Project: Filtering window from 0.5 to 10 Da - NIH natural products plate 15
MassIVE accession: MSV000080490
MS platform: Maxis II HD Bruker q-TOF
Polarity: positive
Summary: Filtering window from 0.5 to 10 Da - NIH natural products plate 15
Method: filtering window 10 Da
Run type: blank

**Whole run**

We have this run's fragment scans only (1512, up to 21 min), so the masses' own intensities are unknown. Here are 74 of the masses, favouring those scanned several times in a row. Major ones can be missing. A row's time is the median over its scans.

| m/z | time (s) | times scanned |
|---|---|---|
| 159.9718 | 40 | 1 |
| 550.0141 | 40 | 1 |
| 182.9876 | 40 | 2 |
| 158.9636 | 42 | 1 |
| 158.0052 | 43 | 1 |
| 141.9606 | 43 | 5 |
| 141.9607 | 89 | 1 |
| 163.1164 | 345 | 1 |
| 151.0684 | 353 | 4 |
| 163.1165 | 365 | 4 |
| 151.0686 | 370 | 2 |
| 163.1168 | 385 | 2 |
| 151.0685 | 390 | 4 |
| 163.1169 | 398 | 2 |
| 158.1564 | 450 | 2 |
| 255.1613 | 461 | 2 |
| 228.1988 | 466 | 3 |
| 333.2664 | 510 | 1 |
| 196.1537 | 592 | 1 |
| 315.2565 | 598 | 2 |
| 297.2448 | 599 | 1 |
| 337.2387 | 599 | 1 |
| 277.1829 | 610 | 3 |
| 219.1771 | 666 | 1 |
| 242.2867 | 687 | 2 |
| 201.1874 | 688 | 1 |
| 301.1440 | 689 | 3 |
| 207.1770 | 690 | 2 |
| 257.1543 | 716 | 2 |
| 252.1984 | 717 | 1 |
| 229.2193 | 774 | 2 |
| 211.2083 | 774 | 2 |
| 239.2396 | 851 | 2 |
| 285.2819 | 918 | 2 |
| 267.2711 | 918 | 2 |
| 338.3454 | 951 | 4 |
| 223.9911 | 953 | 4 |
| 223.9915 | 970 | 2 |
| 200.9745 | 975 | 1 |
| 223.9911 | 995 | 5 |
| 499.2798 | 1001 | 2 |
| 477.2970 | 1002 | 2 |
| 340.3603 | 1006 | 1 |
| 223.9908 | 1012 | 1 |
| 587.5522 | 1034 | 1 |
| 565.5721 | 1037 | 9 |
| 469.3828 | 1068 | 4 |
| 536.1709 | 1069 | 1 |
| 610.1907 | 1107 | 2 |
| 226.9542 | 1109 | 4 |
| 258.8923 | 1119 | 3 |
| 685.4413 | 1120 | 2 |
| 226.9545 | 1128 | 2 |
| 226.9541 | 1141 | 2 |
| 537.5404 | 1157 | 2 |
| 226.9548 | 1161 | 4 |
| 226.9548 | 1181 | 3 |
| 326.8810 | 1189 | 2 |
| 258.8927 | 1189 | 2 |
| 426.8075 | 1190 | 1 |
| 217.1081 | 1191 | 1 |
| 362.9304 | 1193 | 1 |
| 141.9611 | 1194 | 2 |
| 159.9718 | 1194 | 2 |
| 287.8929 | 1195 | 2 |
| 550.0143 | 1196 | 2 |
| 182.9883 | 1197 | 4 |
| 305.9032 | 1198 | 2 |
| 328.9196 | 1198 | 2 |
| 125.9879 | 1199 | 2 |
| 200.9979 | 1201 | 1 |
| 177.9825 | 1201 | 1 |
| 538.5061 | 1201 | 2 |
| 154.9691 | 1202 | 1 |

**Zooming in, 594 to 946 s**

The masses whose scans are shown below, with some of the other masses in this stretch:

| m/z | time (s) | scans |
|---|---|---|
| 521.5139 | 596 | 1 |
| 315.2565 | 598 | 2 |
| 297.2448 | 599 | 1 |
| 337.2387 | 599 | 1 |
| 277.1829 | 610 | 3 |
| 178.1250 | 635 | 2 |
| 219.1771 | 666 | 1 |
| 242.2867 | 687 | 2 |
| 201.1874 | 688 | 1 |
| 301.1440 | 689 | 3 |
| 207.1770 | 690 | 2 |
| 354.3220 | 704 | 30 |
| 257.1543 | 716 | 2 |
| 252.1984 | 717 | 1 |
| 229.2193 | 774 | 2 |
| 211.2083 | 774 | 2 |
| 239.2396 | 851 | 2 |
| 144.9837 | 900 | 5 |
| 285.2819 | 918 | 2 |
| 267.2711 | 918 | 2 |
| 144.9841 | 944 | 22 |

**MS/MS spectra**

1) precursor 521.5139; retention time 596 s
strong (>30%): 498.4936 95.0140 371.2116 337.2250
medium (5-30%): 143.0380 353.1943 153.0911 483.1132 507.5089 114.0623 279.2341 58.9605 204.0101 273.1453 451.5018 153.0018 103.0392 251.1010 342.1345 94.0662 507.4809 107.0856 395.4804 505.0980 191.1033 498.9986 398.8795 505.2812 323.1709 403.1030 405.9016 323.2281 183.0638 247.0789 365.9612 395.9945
No confident formula. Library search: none.

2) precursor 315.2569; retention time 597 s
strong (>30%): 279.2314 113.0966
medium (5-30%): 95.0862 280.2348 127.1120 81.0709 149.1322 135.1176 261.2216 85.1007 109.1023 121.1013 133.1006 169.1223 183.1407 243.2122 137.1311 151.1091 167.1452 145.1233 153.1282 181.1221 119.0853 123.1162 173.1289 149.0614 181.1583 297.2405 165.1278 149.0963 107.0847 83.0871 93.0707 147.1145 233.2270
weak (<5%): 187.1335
A weak lead: FA 18:1;O2, C18H34O4, [M+H]+. (p = 0.50).
Fragment ions: m/z 279.2314 C18H31O2+ loss of 2 H2O; m/z 261.2216 C18H29O+ loss of 3 H2O; m/z 243.2122 C18H27+; m/z 233.2270 C17H29+; m/z 187.1335 C10H19O3+; m/z 181.1583 C12H21O+; m/z 169.1223 C10H17O2+; m/z 165.1278 C11H17O+; m/z 153.1282 C10H17O+; m/z 149.1322 C11H17+; m/z 149.0963 C10H13O+; m/z 145.1233 C8H17O2+; m/z 135.1176 C10H15+; m/z 133.1006 C10H13+; m/z 127.1120 C8H15O+; m/z 123.1162 C9H15+; m/z 121.1013 C9H13+; m/z 119.0853 C9H11+; m/z 113.0966 C7H13O+; m/z 109.1023 C8H13+; m/z 107.0847 C8H11+; m/z 95.0862 C7H11+; m/z 93.0707 C7H9+; m/z 85.1007 C6H13+; m/z 81.0709 C6H9+

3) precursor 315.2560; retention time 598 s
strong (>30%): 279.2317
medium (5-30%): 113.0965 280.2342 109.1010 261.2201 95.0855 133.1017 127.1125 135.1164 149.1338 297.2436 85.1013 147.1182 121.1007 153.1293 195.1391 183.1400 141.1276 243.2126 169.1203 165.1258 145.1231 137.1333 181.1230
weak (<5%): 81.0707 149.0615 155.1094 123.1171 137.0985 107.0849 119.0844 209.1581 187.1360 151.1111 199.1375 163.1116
Level 3: C18H34O4 | [M+H]+ | FA 18:1;O2 or isomer.
Fragment ions: m/z 279.2317 C18H31O2+ loss of 2 H2O; m/z 261.2201 C18H29O+ loss of 3 H2O; m/z 243.2126 C18H27+; m/z 163.1116 C11H15O+; m/z 151.1111 C10H15O+; m/z 149.1338 C11H17+; m/z 147.1182 C11H15+; m/z 137.1333 C10H17+; m/z 135.1164 C10H15+; m/z 133.1017 C10H13+; m/z 123.1171 C9H15+; m/z 121.1007 C9H13+; m/z 113.0965 C7H13O+; m/z 109.1010 C8H13+; m/z 107.0849 C8H11+; m/z 95.0855 C7H11+; m/z 85.1013 C6H13+; m/z 81.0707 C6H9+

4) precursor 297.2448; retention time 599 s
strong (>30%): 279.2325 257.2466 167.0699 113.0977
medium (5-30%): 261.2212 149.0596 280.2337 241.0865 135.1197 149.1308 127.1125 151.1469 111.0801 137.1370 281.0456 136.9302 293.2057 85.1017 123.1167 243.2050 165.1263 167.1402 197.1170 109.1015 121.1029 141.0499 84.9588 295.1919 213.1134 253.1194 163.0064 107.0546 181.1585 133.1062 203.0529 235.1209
Elutes with scan 2, and together they fit one molecule, C18H34O4, as [M+H]+ there and [M+H-H2O]+ here. So this ion is probably C18H33O3+.
Fragment ions: m/z 279.2325 C18H31O2+ loss of H2O; m/z 261.2212 C18H29O+ loss of 2 H2O; m/z 197.1170 C11H17O3+; m/z 181.1585 C12H21O+; m/z 127.1125 C8H15O+; m/z 123.1167 C9H15+; m/z 113.0977 C7H13O+; m/z 111.0801 C7H11O+; m/z 109.1015 C8H13+; m/z 85.1017 C6H13+

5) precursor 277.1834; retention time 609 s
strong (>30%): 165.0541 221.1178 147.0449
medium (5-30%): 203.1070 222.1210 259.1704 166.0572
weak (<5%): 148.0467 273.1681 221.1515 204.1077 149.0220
Tentatively 3,5-Di-tert-butyl-4-hydroxycinnamic acid, (E)-, CC(C)(C)c1cc(C=CC(=O)O)cc(C(C)(C)C)c1O (C17H24O3, [M+H]+). (p = 0.66).
Candidates for C17H24O3 [M+H]+, with the chance of each: 3,5-Di-tert-butyl-4-hydroxycinnamic acid, (E)-, CC(C)(C)c1cc(C=CC(=O)O)cc(C(C)(C)C)c1O, p=0.66; 3-(2,3-ditert-butyl-4-hydroxyphenyl)prop-2-enoic acid, CC(C)(C)c1c(O)ccc(C=CC(=O)O)c1C(C)(C)C, p=0.04; not listed, p=0.30
Fragment ions: m/z 259.1704 C17H23O2+ loss of H2O; m/z 221.1178 C13H17O3+ loss of C4H8; m/z 203.1070 C13H15O2+ loss of C4H10O; m/z 165.0541 C9H9O3+; m/z 147.0449 C9H7O2+

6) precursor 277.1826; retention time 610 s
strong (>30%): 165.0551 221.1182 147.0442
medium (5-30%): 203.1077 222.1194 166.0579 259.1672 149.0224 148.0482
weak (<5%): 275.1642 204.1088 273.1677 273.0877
Tentatively 3,5-Di-tert-butyl-4-hydroxycinnamic acid, (E)-, CC(C)(C)c1cc(C=CC(=O)O)cc(C(C)(C)C)c1O (C17H24O3, [M+H]+). (p = 0.66).
Candidates for C17H24O3 [M+H]+, with the chance of each: 3,5-Di-tert-butyl-4-hydroxycinnamic acid, (E)-, CC(C)(C)c1cc(C=CC(=O)O)cc(C(C)(C)C)c1O, p=0.66; 3-(2,3-ditert-butyl-4-hydroxyphenyl)prop-2-enoic acid, CC(C)(C)c1c(O)ccc(C=CC(=O)O)c1C(C)(C)C, p=0.04; not listed, p=0.30
Fragment ions: m/z 221.1182 C13H17O3+ loss of C4H8; m/z 203.1077 C13H15O2+ loss of C4H10O; m/z 165.0551 C9H9O3+; m/z 149.0224 C8H5O3+; m/z 147.0442 C9H7O2+

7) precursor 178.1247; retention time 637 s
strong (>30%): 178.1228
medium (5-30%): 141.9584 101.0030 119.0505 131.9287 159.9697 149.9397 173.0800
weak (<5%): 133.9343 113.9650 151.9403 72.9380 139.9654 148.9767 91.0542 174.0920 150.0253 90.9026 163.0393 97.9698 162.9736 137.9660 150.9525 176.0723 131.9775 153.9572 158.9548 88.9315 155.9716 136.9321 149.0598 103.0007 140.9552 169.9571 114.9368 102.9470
Tentative composition C11H16NO+. This spectrum alone may not be enough to confirm it.

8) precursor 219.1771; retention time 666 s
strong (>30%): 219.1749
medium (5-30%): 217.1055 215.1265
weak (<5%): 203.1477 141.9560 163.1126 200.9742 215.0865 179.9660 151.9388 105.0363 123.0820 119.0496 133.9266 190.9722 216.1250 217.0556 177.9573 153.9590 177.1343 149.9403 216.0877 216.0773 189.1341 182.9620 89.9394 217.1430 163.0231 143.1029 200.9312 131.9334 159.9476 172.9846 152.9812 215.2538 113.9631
Precursor loses C4H8 to 163.1126. No confident formula. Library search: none.

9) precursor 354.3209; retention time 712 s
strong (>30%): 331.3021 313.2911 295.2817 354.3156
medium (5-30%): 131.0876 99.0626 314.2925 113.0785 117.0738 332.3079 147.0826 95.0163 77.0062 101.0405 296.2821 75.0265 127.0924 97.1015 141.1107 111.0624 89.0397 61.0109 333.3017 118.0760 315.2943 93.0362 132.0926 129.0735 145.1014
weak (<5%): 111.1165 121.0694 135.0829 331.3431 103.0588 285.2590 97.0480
No confident formula. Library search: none.

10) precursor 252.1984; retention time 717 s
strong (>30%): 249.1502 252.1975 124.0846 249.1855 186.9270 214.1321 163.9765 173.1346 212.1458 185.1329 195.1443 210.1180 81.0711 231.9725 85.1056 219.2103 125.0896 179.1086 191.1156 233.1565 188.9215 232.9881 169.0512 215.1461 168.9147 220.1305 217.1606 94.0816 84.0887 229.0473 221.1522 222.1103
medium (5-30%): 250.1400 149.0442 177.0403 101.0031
Precursor loses H2O + NH3 to 217.1606. No confident formula. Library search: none.

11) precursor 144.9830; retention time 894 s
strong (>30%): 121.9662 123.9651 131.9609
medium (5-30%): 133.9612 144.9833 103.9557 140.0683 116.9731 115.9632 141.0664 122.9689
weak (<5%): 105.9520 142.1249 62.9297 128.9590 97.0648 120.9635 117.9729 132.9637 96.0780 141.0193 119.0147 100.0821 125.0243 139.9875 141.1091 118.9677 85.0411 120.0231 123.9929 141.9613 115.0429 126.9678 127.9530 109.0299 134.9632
Reads as inorganic or metal-containing ion. (p = 0.80)

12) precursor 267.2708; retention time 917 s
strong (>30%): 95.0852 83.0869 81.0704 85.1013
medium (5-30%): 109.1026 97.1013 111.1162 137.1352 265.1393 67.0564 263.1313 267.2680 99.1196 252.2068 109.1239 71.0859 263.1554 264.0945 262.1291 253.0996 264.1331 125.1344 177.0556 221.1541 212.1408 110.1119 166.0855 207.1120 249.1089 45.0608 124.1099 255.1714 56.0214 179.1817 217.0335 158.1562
Composition C18H35O+; not identified further. (p = 0.98).
Fragment ions: m/z 267.2680 C18H35O+ (precursor); m/z 111.1162 C8H15+; m/z 109.1026 C8H13+; m/z 97.1013 C7H13+; m/z 95.0852 C7H11+; m/z 85.1013 C6H13+; m/z 83.0869 C6H11+; m/z 81.0704 C6H9+; m/z 71.0859 C5H11+

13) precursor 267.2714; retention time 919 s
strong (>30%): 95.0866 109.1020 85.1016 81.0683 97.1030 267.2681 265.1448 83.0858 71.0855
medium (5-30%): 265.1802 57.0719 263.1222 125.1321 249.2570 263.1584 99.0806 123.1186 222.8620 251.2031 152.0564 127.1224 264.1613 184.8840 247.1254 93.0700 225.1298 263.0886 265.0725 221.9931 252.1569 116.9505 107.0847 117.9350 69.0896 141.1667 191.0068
Composition C18H35O+; not identified further. (p = 0.96).
Fragment ions: m/z 267.2681 C18H35O+ (precursor); m/z 249.2570 C18H33+ loss of H2O; m/z 125.1321 C9H17+; m/z 109.1020 C8H13+; m/z 107.0847 C8H11+; m/z 99.0806 C6H11O+; m/z 95.0866 C7H11+; m/z 93.0700 C7H9+; m/z 85.1016 C6H13+; m/z 83.0858 C6H11+; m/z 71.0855 C5H11+

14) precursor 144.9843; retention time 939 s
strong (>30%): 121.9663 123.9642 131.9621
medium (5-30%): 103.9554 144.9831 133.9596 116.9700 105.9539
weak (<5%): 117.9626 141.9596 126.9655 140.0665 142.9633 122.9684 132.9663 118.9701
Reads as inorganic or metal-containing ion. (p = 0.80)

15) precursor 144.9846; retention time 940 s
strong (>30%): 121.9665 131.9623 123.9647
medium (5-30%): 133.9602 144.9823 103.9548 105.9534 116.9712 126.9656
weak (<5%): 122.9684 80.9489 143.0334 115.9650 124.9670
Reads as inorganic or metal-containing ion. (p = 0.80)

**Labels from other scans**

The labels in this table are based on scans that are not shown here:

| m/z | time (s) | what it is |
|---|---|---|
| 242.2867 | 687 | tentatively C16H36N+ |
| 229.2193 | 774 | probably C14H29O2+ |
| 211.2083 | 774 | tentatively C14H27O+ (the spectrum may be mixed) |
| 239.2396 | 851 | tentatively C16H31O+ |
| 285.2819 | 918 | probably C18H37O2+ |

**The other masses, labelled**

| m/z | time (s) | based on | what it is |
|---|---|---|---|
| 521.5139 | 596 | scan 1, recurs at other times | no label (perhaps background, or a peak's tail) |
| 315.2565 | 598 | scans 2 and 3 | tentatively FA 18:1;O2, C18H34O4 [M+H]+ |
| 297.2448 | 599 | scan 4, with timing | probably [M+H-H2O]+ of the molecule that gives 315.2565 (tentatively FA 18:1;O2) |
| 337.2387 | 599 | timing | probably [M+Na]+ of the molecule that gives 315.2565 (tentatively FA 18:1;O2) |
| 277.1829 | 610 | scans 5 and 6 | tentatively 3,5-Di-tert-butyl-4-hydroxycinnamic acid, (E)-, C17H24O3 [M+H]+, usually a lab contaminant |
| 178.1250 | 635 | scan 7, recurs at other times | tentatively C11H16NO+ (perhaps background, or a peak's tail) |
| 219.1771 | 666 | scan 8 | no label |
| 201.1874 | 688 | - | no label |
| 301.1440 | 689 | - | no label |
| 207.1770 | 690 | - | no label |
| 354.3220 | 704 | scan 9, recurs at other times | no label (perhaps background, or a peak's tail) |
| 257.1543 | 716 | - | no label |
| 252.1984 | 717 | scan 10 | no label |
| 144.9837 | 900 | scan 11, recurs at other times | probably an inorganic or metal-containing ion (perhaps background, or a peak's tail) |
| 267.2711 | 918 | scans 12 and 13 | C18H35O+ |
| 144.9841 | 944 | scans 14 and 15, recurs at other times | probably an inorganic or metal-containing ion (perhaps background, or a peak's tail) |

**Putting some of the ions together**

- At 598 s, 3 masses probably come from one molecule, tentatively FA 18:1;O2 (C18H34O4): 315.2565 [M+H]+, 337.2387 [M+Na]+ and 297.2448 [M+H-H2O]+.